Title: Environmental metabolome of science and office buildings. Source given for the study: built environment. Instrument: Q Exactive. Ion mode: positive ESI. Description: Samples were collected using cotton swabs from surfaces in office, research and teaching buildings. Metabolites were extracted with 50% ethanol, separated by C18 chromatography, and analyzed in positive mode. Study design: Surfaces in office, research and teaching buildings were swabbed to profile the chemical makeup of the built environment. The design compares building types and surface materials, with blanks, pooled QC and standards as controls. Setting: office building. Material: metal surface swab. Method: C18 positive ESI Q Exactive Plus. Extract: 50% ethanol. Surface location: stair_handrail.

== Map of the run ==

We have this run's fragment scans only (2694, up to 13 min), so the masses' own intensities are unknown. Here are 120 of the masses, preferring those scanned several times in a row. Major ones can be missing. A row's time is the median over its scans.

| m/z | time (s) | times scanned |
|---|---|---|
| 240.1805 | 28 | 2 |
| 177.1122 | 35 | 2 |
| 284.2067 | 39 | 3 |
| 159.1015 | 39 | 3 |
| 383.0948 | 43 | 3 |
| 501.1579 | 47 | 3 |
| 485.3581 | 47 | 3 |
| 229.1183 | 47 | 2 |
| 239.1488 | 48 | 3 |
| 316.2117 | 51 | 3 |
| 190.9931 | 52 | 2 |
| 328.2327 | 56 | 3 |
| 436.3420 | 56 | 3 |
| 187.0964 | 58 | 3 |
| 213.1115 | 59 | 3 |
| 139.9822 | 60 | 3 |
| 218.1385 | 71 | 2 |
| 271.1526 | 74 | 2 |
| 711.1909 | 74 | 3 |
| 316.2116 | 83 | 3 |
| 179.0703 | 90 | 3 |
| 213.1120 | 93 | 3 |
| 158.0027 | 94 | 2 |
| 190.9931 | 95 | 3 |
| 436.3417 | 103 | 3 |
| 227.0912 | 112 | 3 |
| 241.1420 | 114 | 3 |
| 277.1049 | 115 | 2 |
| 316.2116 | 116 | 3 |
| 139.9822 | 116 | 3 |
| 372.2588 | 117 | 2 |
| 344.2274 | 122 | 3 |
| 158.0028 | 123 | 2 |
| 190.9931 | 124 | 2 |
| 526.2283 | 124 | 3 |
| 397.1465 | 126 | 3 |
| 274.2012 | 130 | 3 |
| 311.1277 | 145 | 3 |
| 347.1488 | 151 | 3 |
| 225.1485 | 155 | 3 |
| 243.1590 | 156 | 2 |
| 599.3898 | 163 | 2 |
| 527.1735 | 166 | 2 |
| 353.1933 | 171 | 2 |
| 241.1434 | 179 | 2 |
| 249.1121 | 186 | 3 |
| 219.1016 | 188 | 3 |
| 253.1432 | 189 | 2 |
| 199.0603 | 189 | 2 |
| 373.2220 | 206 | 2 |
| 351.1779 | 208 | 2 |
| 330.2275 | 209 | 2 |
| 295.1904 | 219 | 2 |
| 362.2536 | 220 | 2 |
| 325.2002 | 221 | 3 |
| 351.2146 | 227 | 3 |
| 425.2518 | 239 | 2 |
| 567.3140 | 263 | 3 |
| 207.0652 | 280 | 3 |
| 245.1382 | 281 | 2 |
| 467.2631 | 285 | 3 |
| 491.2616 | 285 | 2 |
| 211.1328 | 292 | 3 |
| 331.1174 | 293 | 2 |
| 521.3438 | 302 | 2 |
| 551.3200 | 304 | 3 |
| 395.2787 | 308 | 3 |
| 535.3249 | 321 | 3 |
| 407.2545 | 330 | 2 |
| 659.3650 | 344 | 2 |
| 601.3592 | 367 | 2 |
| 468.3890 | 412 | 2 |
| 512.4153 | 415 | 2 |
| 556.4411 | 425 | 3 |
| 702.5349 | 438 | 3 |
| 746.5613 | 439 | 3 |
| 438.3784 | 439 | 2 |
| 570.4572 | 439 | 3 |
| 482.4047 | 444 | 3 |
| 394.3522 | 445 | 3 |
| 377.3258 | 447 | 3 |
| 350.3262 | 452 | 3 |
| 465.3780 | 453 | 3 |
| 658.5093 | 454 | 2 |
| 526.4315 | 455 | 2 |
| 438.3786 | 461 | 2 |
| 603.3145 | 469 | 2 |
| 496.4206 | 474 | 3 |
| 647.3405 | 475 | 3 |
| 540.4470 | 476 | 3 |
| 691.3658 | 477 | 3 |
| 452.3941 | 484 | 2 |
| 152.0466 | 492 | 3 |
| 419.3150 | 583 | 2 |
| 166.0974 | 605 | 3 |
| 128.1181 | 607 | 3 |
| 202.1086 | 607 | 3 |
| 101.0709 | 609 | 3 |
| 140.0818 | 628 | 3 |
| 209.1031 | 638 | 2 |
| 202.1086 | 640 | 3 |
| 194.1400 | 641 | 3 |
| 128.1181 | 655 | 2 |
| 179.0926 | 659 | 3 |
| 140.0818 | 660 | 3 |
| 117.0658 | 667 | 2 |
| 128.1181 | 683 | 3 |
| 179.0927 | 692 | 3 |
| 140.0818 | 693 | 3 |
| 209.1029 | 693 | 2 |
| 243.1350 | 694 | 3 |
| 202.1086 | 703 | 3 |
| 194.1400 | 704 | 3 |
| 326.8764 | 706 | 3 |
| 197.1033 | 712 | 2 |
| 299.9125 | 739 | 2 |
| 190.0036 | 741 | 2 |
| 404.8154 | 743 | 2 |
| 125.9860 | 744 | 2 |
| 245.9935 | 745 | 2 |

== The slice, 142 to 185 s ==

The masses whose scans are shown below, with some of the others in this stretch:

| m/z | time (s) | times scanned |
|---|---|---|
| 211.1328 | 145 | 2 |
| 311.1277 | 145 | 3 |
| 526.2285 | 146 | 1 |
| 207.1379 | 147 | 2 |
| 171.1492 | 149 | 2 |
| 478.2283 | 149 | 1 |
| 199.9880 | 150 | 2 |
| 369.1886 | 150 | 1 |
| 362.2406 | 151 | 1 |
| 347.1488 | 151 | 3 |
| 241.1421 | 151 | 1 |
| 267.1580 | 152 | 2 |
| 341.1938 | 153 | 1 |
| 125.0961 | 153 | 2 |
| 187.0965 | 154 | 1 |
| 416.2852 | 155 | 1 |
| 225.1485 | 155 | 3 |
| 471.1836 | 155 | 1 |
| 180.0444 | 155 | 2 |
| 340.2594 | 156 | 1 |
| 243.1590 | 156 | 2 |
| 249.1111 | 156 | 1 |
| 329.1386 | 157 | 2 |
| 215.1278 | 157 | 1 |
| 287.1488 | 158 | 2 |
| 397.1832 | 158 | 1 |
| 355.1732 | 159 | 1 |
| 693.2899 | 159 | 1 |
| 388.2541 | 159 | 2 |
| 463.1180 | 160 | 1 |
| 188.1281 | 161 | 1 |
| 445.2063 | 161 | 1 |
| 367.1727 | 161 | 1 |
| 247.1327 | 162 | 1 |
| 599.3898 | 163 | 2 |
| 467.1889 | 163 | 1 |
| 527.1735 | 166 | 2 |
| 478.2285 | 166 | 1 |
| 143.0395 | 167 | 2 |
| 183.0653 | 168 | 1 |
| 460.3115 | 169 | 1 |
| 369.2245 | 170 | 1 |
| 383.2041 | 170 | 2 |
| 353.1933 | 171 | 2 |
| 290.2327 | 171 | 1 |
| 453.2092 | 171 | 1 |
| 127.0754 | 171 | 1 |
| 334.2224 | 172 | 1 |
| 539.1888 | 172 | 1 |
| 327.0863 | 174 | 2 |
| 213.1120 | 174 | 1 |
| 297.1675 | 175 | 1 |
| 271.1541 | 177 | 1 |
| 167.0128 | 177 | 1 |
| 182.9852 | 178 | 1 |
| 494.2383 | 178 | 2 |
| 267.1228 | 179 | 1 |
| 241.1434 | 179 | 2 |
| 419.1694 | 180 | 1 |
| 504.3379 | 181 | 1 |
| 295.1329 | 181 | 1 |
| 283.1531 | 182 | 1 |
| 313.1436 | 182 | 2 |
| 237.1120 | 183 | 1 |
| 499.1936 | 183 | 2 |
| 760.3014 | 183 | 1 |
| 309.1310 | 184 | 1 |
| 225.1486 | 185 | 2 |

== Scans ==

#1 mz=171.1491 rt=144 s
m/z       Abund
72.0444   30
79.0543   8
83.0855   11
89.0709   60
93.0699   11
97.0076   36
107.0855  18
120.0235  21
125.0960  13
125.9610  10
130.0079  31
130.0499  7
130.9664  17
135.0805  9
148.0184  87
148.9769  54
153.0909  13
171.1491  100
Tentative composition C9H19N2O+. A better scan would help confirm this. Some main peaks are unassigned, so the spectrum may be mixed.

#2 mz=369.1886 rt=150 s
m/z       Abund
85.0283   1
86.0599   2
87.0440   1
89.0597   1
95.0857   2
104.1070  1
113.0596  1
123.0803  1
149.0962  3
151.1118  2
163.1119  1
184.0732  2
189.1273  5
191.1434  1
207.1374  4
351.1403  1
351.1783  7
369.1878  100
Mass differences fit H2O to 351.1783. Fragments with one fitting formula: 163.1119 C11H15O+, 151.1118 C10H15O+, 149.0962 C10H13O+, 123.0803 C8H11O+, 113.0596 C6H9O2+, 104.1070 C5H14NO+, 95.0857 C7H11+, 89.0597 C4H9O2+, 87.0440 C4H7O2+, 86.0599 C4H8NO+, 85.0283 C4H5O2+. Possible markers: 104.1070 (choline), 89.0597 (polyethylene glycol unit). Formula: undetermined. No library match.

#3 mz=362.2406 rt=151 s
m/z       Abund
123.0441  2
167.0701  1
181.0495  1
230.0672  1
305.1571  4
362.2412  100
Tentative composition C18H33N3NaO3+. This ion alone may not settle the call.

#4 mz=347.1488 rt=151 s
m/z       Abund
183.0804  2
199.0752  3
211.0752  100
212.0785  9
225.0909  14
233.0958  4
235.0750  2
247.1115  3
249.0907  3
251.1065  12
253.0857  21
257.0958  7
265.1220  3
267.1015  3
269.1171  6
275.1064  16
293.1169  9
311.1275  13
Tentatively Oc1ccc2cc1-c1cc(ccc1O)CC(O)C(O)CC(O)C(O)C2 or a related isomer (C19H22O6, [M+H]+). Confidence 0.51.
Possible structures for C19H22O6 [M+H]+ (probability):
Oc1ccc2cc1-c1cc(ccc1O)CC(O)C(O)CC(O)C(O)C2 (0.35)
Oc1ccc2cc1-c1cc(ccc1O)CC(O)C(O)C(O)CC(O)C2 (0.11)
not listed (0.54)
Assigned peaks:
311.1275: C19H19O4+ (2 H2O lost)
293.1169: C19H17O3+ (3 H2O lost)
275.1064: C19H15O2+
269.1171: C17H17O3+ (C2H6O3 lost)
257.0958: C19H13O+
253.0857: C16H13O3+
251.1065: C17H15O2+
225.0909: C15H13O2+ (C4H10O4 lost)
211.0752: C14H11O2+ (C5H12O4 lost)

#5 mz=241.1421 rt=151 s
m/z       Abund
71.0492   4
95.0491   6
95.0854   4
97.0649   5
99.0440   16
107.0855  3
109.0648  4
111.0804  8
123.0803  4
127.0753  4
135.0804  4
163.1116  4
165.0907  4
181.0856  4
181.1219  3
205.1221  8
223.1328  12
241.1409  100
Mass differences fit H2O to 223.1328, 2 H2O to 205.1221, C2H4O2 to 181.1219, C6H10O4 to 95.0854. Fragments with one fitting formula: 163.1116 C11H15O+, 135.0804 C9H11O+, 127.0753 C7H11O2+, 123.0803 C8H11O+, 111.0804 C7H11O+, 109.0648 C7H9O+, 107.0855 C8H11+, 99.0440 C5H7O2+, 97.0649 C6H9O+, 95.0854 C7H11+, 95.0491 C6H7O+, 71.0492 C4H7O+. Formula: undetermined. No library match.

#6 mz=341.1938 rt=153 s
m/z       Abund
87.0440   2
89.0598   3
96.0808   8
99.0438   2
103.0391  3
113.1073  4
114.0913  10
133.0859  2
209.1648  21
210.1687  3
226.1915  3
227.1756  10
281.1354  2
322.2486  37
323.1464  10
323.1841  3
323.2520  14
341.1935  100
Fragments with one fitting formula: 133.0859 C6H13O3+, 114.0913 C6H12NO+, 113.1073 C6H13N2+, 103.0391 C4H7O3+, 99.0438 C5H7O2+, 96.0808 C6H10N+, 89.0598 C4H9O2+, 87.0440 C4H7O2+. Formula: undetermined. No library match.

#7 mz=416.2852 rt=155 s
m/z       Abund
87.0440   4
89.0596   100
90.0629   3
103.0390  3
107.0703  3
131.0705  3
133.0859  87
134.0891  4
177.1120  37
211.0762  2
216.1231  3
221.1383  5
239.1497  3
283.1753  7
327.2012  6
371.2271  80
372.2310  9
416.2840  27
C18H42NO9+; most likely C18H38O9 as [M+NH4]+. No structure assigned. Confidence 0.84. Class: Organooxygen compounds.
Possible structures for C18H38O9 [M+NH4]+ (probability):
3,6,9,12,15,18,21,24-octaoxahexacosan-1-ol, CCOCCOCCOCCOCCOCCOCCOCCOCCO (0.41)
not listed (0.59)
Assigned peaks:
416.2840: C18H42NO9+ precursor
371.2271: C16H35O9+ (C2H7N lost)
327.2012: C14H31O8+ (C4H11NO lost)
283.1753: C12H27O7+ (C6H15NO2 lost)
221.1383: C10H21O5+
177.1120: C8H17O4+
133.0859: C6H13O3+
89.0596: C4H9O2+
87.0440: C4H7O2+

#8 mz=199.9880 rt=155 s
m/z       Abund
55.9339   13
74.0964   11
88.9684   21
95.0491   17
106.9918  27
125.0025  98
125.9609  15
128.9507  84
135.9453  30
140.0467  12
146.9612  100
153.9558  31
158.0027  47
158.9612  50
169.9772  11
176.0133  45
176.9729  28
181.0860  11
Probably not a sample metabolite as such: iron adduct ion, FeC5H8N2O3+. Confidence 0.95.

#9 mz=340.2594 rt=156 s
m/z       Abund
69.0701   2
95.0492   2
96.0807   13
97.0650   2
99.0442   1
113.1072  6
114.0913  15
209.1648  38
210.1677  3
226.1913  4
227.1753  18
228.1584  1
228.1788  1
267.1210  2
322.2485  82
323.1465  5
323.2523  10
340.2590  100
[M+H]+ of C18H33N3O3, probably O=C1CCCCCNC(=O)CCCCCNC(=O)CCCCCN1. Confidence 0.74. Class: Lactams.
Possible structures for C18H33N3O3 [M+H]+ (probability):
O=C1CCCCCNC(=O)CCCCCNC(=O)CCCCCN1 (0.74)
not listed (0.26)
Assigned peaks:
340.2590: C18H34N3O3+ precursor
322.2485: C18H32N3O2+ (H2O lost)
227.1753: C12H23N2O2+ (C6H11NO lost)
226.1913: C12H24N3O+ (C6H10O2 lost)
209.1648: C12H21N2O+ (C6H13NO2 lost)
114.0913: C6H12NO+
113.1072: C6H13N2+
96.0807: C6H10N+

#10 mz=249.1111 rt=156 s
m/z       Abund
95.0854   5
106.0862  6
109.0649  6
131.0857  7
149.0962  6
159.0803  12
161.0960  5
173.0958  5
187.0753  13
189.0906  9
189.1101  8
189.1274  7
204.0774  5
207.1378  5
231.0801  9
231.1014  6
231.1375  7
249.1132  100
Tentative composition C14H17O4+. Confidence 0.65.
Assigned peaks:
249.1132: C14H17O4+ precursor
231.1014: C14H15O3+ (H2O lost)
204.0774: C12H12O3+•
189.0906: C12H13O2+ (C2H4O2 lost)
187.0753: C12H11O2+ (C2H6O2 lost)
173.0958: C12H13O+ (C2H4O3 lost)
161.0960: C11H13O+ (C3H4O3 lost)
159.0803: C11H11O+ (C3H6O3 lost)
149.0962: C10H13O+ (C4H4O3 lost)
131.0857: C10H11+ (C4H6O4 lost)
109.0649: C7H9O+ (C7H8O3 lost)
95.0854: C7H11+ (C7H6O4 lost)

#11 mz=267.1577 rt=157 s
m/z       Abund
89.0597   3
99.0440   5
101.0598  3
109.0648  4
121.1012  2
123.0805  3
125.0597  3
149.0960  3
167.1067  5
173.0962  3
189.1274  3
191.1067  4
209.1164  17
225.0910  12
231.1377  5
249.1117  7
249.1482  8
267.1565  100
Mass differences fit H2O to 249.1482, 2 H2O to 231.1377. Fragments with one fitting formula: 149.0960 C10H13O+, 125.0597 C7H9O2+, 123.0805 C8H11O+, 121.1012 C9H13+, 109.0648 C7H9O+, 101.0598 C5H9O2+, 99.0440 C5H7O2+, 89.0597 C4H9O2+. Possible markers: 89.0597 (polyethylene glycol unit). Formula: undetermined. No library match.

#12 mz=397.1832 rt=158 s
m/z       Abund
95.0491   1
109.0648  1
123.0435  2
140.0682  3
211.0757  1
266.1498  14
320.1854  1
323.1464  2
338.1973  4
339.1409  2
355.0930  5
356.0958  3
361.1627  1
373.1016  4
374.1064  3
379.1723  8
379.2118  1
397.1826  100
Tentative composition C18H30NaO8+. Confidence 0.83.
Assigned peaks:
397.1826: C18H30NaO8+ precursor
379.1723: C18H28NaO7+ (H2O lost)
339.1409: C15H24NaO7+ (C3H6O lost)
323.1464: C15H24NaO6+ (C3H6O2 lost)
211.0757: C14H11O2+
123.0435: C7H7O2+
109.0648: C7H9O+
95.0491: C6H7O+

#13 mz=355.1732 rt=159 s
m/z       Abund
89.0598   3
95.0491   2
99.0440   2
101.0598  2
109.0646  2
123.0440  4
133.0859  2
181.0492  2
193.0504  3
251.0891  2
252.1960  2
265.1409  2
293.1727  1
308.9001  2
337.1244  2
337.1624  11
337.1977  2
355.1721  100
Mass differences fit H2O to 337.1624. Fragments with one fitting formula: 133.0859 C6H13O3+, 123.0440 C7H7O2+, 109.0646 C7H9O+, 101.0598 C5H9O2+, 99.0440 C5H7O2+, 95.0491 C6H7O+, 89.0598 C4H9O2+. Possible markers: 133.0859 (polyethylene glycol unit), 89.0598 (polyethylene glycol unit). Formula: undetermined. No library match.

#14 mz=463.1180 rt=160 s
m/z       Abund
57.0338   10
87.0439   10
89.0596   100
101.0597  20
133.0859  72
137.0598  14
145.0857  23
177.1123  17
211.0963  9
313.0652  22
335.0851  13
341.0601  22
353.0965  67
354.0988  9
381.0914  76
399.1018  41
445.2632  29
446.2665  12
Mass differences fit CH2O2 + H2O to 399.1018. Ranked ion formulas (unconfirmed): C29H19O6+, score 0.59; C26H20FO7+, score 0.17. Under C29H19O6+: fragment formulas: 399.1018 C28H15O3+, 57.0338 C3H5O+. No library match.

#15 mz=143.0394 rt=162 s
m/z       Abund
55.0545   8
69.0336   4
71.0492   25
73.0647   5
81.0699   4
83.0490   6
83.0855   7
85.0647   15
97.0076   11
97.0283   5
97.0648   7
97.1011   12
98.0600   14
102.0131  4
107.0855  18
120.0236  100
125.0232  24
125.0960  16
Fragments with one fitting formula: 98.0600 C5H8NO+, 97.0648 C6H9O+, 83.0490 C5H7O+, 71.0492 C4H7O+. Formula: undetermined. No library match.

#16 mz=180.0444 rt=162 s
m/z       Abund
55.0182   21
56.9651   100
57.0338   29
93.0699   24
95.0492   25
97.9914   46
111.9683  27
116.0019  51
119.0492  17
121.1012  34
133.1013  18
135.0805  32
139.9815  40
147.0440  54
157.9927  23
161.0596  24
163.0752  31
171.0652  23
Fragments with one fitting formula: 57.0338 C3H5O+, 55.0182 C3H3O+. Formula: undetermined. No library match.

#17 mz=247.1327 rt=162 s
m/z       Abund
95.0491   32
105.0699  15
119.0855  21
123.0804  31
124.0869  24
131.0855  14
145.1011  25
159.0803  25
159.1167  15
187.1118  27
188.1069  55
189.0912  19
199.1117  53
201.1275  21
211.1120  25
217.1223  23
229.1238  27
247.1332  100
Composition C15H19O3+; not identified further. Confidence 1.00.
Assigned peaks:
247.1332: C15H19O3+ precursor
217.1223: C14H17O2+ (CH2O lost)
211.1120: C15H15O+ (2 H2O lost)
201.1275: C14H17O+ (CH2O2 lost)
199.1117: C14H15O+ (CH4O2 lost)
189.0912: C12H13O2+ (C3H6O lost)
187.1118: C13H15O+ (C2H4O2 lost)
159.1167: C12H15+ (C3H4O3 lost)
159.0803: C11H11O+ (C4H8O2 lost)
145.1011: C11H13+ (C4H6O3 lost)
131.0855: C10H11+ (C5H8O3 lost)
123.0804: C8H11O+ (C7H8O2 lost)
119.0855: C9H11+ (C6H8O3 lost)
105.0699: C8H9+ (C7H10O3 lost)
95.0491: C6H7O+ (C9H12O2 lost)

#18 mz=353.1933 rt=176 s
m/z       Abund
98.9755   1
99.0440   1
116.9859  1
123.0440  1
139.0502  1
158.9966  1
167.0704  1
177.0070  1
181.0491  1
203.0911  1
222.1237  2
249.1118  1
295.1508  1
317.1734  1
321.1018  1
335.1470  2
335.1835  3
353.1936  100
C17H30NaO6+; most likely C17H30O6 as [M+Na]+. No structure assigned.

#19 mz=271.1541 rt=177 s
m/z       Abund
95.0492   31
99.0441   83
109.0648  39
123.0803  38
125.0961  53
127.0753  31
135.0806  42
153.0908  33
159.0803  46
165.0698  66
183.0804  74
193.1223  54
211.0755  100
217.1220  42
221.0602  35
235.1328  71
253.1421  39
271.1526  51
C14H23O5+; most likely C14H22O5 as [M+H]+. No structure assigned. A better scan would help confirm this. Confidence 0.76.
Assigned peaks:
271.1526: C14H23O5+ precursor
235.1328: C14H19O3+ (2 H2O lost)
217.1220: C14H17O2+ (3 H2O lost)
193.1223: C12H17O2+ (C2H6O3 lost)
183.0804: C13H11O+
159.0803: C11H11O+
153.0908: C9H13O2+ (C5H10O3 lost)
135.0806: C9H11O+ (C5H12O4 lost)
127.0753: C7H11O2+ (C7H12O3 lost)
125.0961: C8H13O+ (C6H10O4 lost)
123.0803: C8H11O+ (C6H12O4 lost)
109.0648: C7H9O+ (C7H14O4 lost)
99.0441: C5H7O2+ (C9H16O3 lost)
95.0492: C6H7O+ (C8H16O4 lost)

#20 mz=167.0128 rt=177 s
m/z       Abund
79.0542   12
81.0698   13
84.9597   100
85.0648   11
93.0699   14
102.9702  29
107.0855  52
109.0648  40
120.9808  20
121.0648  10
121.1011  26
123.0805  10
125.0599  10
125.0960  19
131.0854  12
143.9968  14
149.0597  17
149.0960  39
Probably not a sample metabolite as such: calcium adduct ion, CaC5H7N2O2+. Confidence 0.54.

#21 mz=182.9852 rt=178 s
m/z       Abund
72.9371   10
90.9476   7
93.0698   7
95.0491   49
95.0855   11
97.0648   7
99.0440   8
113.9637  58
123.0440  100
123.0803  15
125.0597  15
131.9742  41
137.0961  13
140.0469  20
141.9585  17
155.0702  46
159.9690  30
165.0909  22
Probably not a sample metabolite as such: iron adduct ion, FeC5H7N2O2+. A better scan would help confirm this. Confidence 0.86.

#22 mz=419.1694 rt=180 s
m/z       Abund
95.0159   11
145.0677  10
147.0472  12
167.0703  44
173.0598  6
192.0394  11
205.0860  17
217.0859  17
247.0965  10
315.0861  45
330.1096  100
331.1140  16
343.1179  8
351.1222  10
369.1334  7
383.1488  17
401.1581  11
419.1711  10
[M+H]+ of C22H26O8; probably syringaresinol, COc1cc(C2OCC3C(c4cc(OC)c(O)c(OC)c4)OCC23)cc(OC)c1O or a near isomer. Confidence 0.79.
Possible structures for C22H26O8 [M+H]+ (probability):
syringaresinol, COc1cc(C2OCC3C(c4cc(OC)c(O)c(OC)c4)OCC23)cc(OC)c1O (0.43)
not listed (0.57)
Assigned peaks:
419.1711: C22H27O8+ precursor
401.1581: C22H25O7+ (H2O lost)
383.1488: C22H23O6+ (2 H2O lost)
369.1334: C21H21O6+
351.1222: C21H19O5+
343.1179: C19H19O6+ (C3H8O2 lost)
330.1096: C18H18O6+•
315.0861: C17H15O6+ (C5H12O2 lost)
247.0965: C14H15O4+ (C8H12O4 lost)
217.0859: C13H13O3+
205.0860: C12H13O3+
173.0598: C11H9O2+
167.0703: C9H11O3+

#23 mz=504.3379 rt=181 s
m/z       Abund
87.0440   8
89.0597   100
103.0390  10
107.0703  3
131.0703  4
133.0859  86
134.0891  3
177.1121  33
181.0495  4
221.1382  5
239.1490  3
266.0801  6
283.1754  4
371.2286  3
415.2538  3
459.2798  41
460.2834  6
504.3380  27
Tentatively CCOCCOCCOCCOCCOCCOCCOCCOCCOCCOCCO (C22H46O11, [M+NH4]+). Confidence 0.63. Class: Organooxygen compounds.
Possible structures for C22H46O11 [M+NH4]+ (probability):
CCOCCOCCOCCOCCOCCOCCOCCOCCOCCOCCO (0.63)
OCCOCCOCCOCCOCCCCOCCOCCOCCOCCOCCO (0.03)
not listed (0.34)
Assigned peaks:
504.3380: C22H50NO11+ precursor
459.2798: C20H43O11+ (C2H7N lost)
221.1382: C10H21O5+
181.0495: C9H9O4+
177.1121: C8H17O4+
133.0859: C6H13O3+
131.0703: C6H11O3+
103.0390: C4H7O3+
89.0597: C4H9O2+
87.0440: C4H7O2+

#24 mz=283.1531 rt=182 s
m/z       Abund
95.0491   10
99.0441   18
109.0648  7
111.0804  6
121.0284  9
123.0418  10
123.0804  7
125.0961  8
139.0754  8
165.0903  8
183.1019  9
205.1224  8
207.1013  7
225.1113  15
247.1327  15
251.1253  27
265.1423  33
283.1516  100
Mass differences fit H2O to 265.1423, 2 H2O to 247.1327. Fragments with one fitting formula: 125.0961 C8H13O+, 123.0804 C8H11O+, 111.0804 C7H11O+, 109.0648 C7H9O+, 99.0441 C5H7O2+, 95.0491 C6H7O+. Formula: undetermined. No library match.

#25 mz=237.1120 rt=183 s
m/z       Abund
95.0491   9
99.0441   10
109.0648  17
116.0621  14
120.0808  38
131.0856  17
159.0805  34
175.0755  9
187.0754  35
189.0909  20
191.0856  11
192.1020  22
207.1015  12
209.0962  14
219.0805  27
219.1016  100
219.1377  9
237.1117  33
Mass differences fit H2O to 219.1016, CH2O to 207.1015. Fragments with one fitting formula: 131.0856 C10H11+, 120.0808 C8H10N+, 109.0648 C7H9O+, 99.0441 C5H7O2+, 95.0491 C6H7O+. Possible markers: 120.0808 (phenylalanine immonium). Formula: undetermined. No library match.

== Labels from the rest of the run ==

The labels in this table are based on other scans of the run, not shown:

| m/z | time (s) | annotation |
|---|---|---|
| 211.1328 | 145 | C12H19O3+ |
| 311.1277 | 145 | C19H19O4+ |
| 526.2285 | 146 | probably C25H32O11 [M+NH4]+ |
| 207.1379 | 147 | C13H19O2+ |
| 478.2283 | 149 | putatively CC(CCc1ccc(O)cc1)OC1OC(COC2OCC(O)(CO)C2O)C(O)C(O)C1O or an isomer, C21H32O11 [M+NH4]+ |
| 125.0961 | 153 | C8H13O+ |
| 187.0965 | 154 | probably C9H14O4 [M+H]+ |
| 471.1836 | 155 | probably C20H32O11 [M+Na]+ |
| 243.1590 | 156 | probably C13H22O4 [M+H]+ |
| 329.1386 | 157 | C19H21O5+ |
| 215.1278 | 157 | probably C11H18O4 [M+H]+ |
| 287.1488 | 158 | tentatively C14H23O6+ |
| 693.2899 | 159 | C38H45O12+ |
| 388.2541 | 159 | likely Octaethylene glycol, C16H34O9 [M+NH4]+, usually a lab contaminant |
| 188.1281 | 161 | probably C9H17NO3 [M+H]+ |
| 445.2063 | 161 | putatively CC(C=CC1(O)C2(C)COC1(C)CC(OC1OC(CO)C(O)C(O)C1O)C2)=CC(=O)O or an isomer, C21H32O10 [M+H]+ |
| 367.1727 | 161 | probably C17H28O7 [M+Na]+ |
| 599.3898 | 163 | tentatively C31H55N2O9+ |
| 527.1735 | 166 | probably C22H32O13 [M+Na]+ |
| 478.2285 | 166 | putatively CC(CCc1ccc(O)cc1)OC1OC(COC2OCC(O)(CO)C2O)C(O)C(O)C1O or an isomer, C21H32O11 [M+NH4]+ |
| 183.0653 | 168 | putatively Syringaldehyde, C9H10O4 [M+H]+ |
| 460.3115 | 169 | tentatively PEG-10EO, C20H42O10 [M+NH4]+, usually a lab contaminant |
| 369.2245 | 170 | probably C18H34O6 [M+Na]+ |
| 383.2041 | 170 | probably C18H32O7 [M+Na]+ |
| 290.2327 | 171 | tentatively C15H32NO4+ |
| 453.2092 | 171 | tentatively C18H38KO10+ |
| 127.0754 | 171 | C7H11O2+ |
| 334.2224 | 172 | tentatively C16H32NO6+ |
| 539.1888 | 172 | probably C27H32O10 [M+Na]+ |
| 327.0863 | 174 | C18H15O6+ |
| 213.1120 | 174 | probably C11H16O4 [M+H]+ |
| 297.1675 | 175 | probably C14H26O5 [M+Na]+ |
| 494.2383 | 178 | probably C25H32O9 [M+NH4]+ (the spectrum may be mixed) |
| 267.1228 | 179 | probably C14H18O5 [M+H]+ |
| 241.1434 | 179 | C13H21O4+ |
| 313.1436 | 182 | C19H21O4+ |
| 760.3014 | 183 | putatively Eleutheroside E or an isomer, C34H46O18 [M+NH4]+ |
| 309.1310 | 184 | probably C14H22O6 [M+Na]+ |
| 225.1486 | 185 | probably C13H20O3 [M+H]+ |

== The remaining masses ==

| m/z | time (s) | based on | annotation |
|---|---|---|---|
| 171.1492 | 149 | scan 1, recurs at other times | tentatively C9H19N2O+ (the spectrum may be mixed) (perhaps background, or a peak's tail) |
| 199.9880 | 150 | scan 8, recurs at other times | probably an iron adduct ion (perhaps background, or a peak's tail) |
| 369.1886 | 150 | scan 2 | no label |
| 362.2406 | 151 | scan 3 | tentatively C18H33N3NaO3+ |
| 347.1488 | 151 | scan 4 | tentatively Oc1ccc2cc1-c1cc(ccc1O)CC(O)C(O)CC(O)C(O)C2 or an isomer, C19H22O6 [M+H]+ |
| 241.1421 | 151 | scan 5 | no label |
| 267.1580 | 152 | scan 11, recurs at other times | no label (perhaps background, or a peak's tail) |
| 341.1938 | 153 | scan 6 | no label |
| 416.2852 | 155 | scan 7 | probably C18H38O9 [M+NH4]+, in a PEG-type series, so probably a contaminant |
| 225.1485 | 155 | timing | probably [M+H-H2O]+ of the molecule that gives 243.1590 (C13H22O4) |
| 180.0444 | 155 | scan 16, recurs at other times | no label (perhaps background, or a peak's tail) |
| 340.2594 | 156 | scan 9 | likely O=C1CCCCCNC(=O)CCCCCNC(=O)CCCCCN1, C18H33N3O3 [M+H]+, usually a lab contaminant |
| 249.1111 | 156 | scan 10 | tentatively C14H17O4+ |
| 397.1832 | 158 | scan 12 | tentatively C18H30NaO8+ |
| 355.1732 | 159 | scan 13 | no label |
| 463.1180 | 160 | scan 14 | no label |
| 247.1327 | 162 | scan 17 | C15H19O3+ |
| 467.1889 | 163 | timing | probably [M+Na]+ of the molecule that gives 445.2063 (C21H32O10) |
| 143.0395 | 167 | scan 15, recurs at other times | no label (perhaps background, or a peak's tail) |
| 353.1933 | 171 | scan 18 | probably C17H30O6 [M+Na]+ |
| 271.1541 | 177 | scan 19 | probably C14H22O5 [M+H]+ |
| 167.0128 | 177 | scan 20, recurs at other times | probably a calcium adduct ion (perhaps background, or a peak's tail) |
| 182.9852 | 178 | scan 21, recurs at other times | probably an iron adduct ion (perhaps background, or a peak's tail) |
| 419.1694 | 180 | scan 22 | likely syringaresinol or an isomer, C22H26O8 [M+H]+ |
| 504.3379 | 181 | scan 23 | tentatively CCOCCOCCOCCOCCOCCOCCOCCOCCOCCOCCO, C22H46O11 [M+NH4]+, usually a lab contaminant |
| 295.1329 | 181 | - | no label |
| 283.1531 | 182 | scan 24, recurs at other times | no label (perhaps background, or a peak's tail) |
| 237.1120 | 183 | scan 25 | no label |
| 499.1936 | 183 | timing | probably [M+Na]+ of the molecule that gives 494.2383 (C25H32O9) |

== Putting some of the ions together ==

- At 156 s, 2 masses probably come from one molecule, C13H22O4: 243.1590 [M+H]+ and 225.1485 [M+H-H2O]+.
- At 161 s, 2 masses probably come from one molecule, putatively CC(C=CC1(O)C2(C)COC1(C)CC(OC1OC(CO)C(O)C(O)C1O)C2)=CC(=O)O or an isomer (C21H32O10): 445.2063 [M+H]+ and 467.1889 [M+Na]+.
- At 178 s, 2 masses probably come from one molecule, C25H32O9: 494.2383 [M+NH4]+ and 499.1936 [M+Na]+.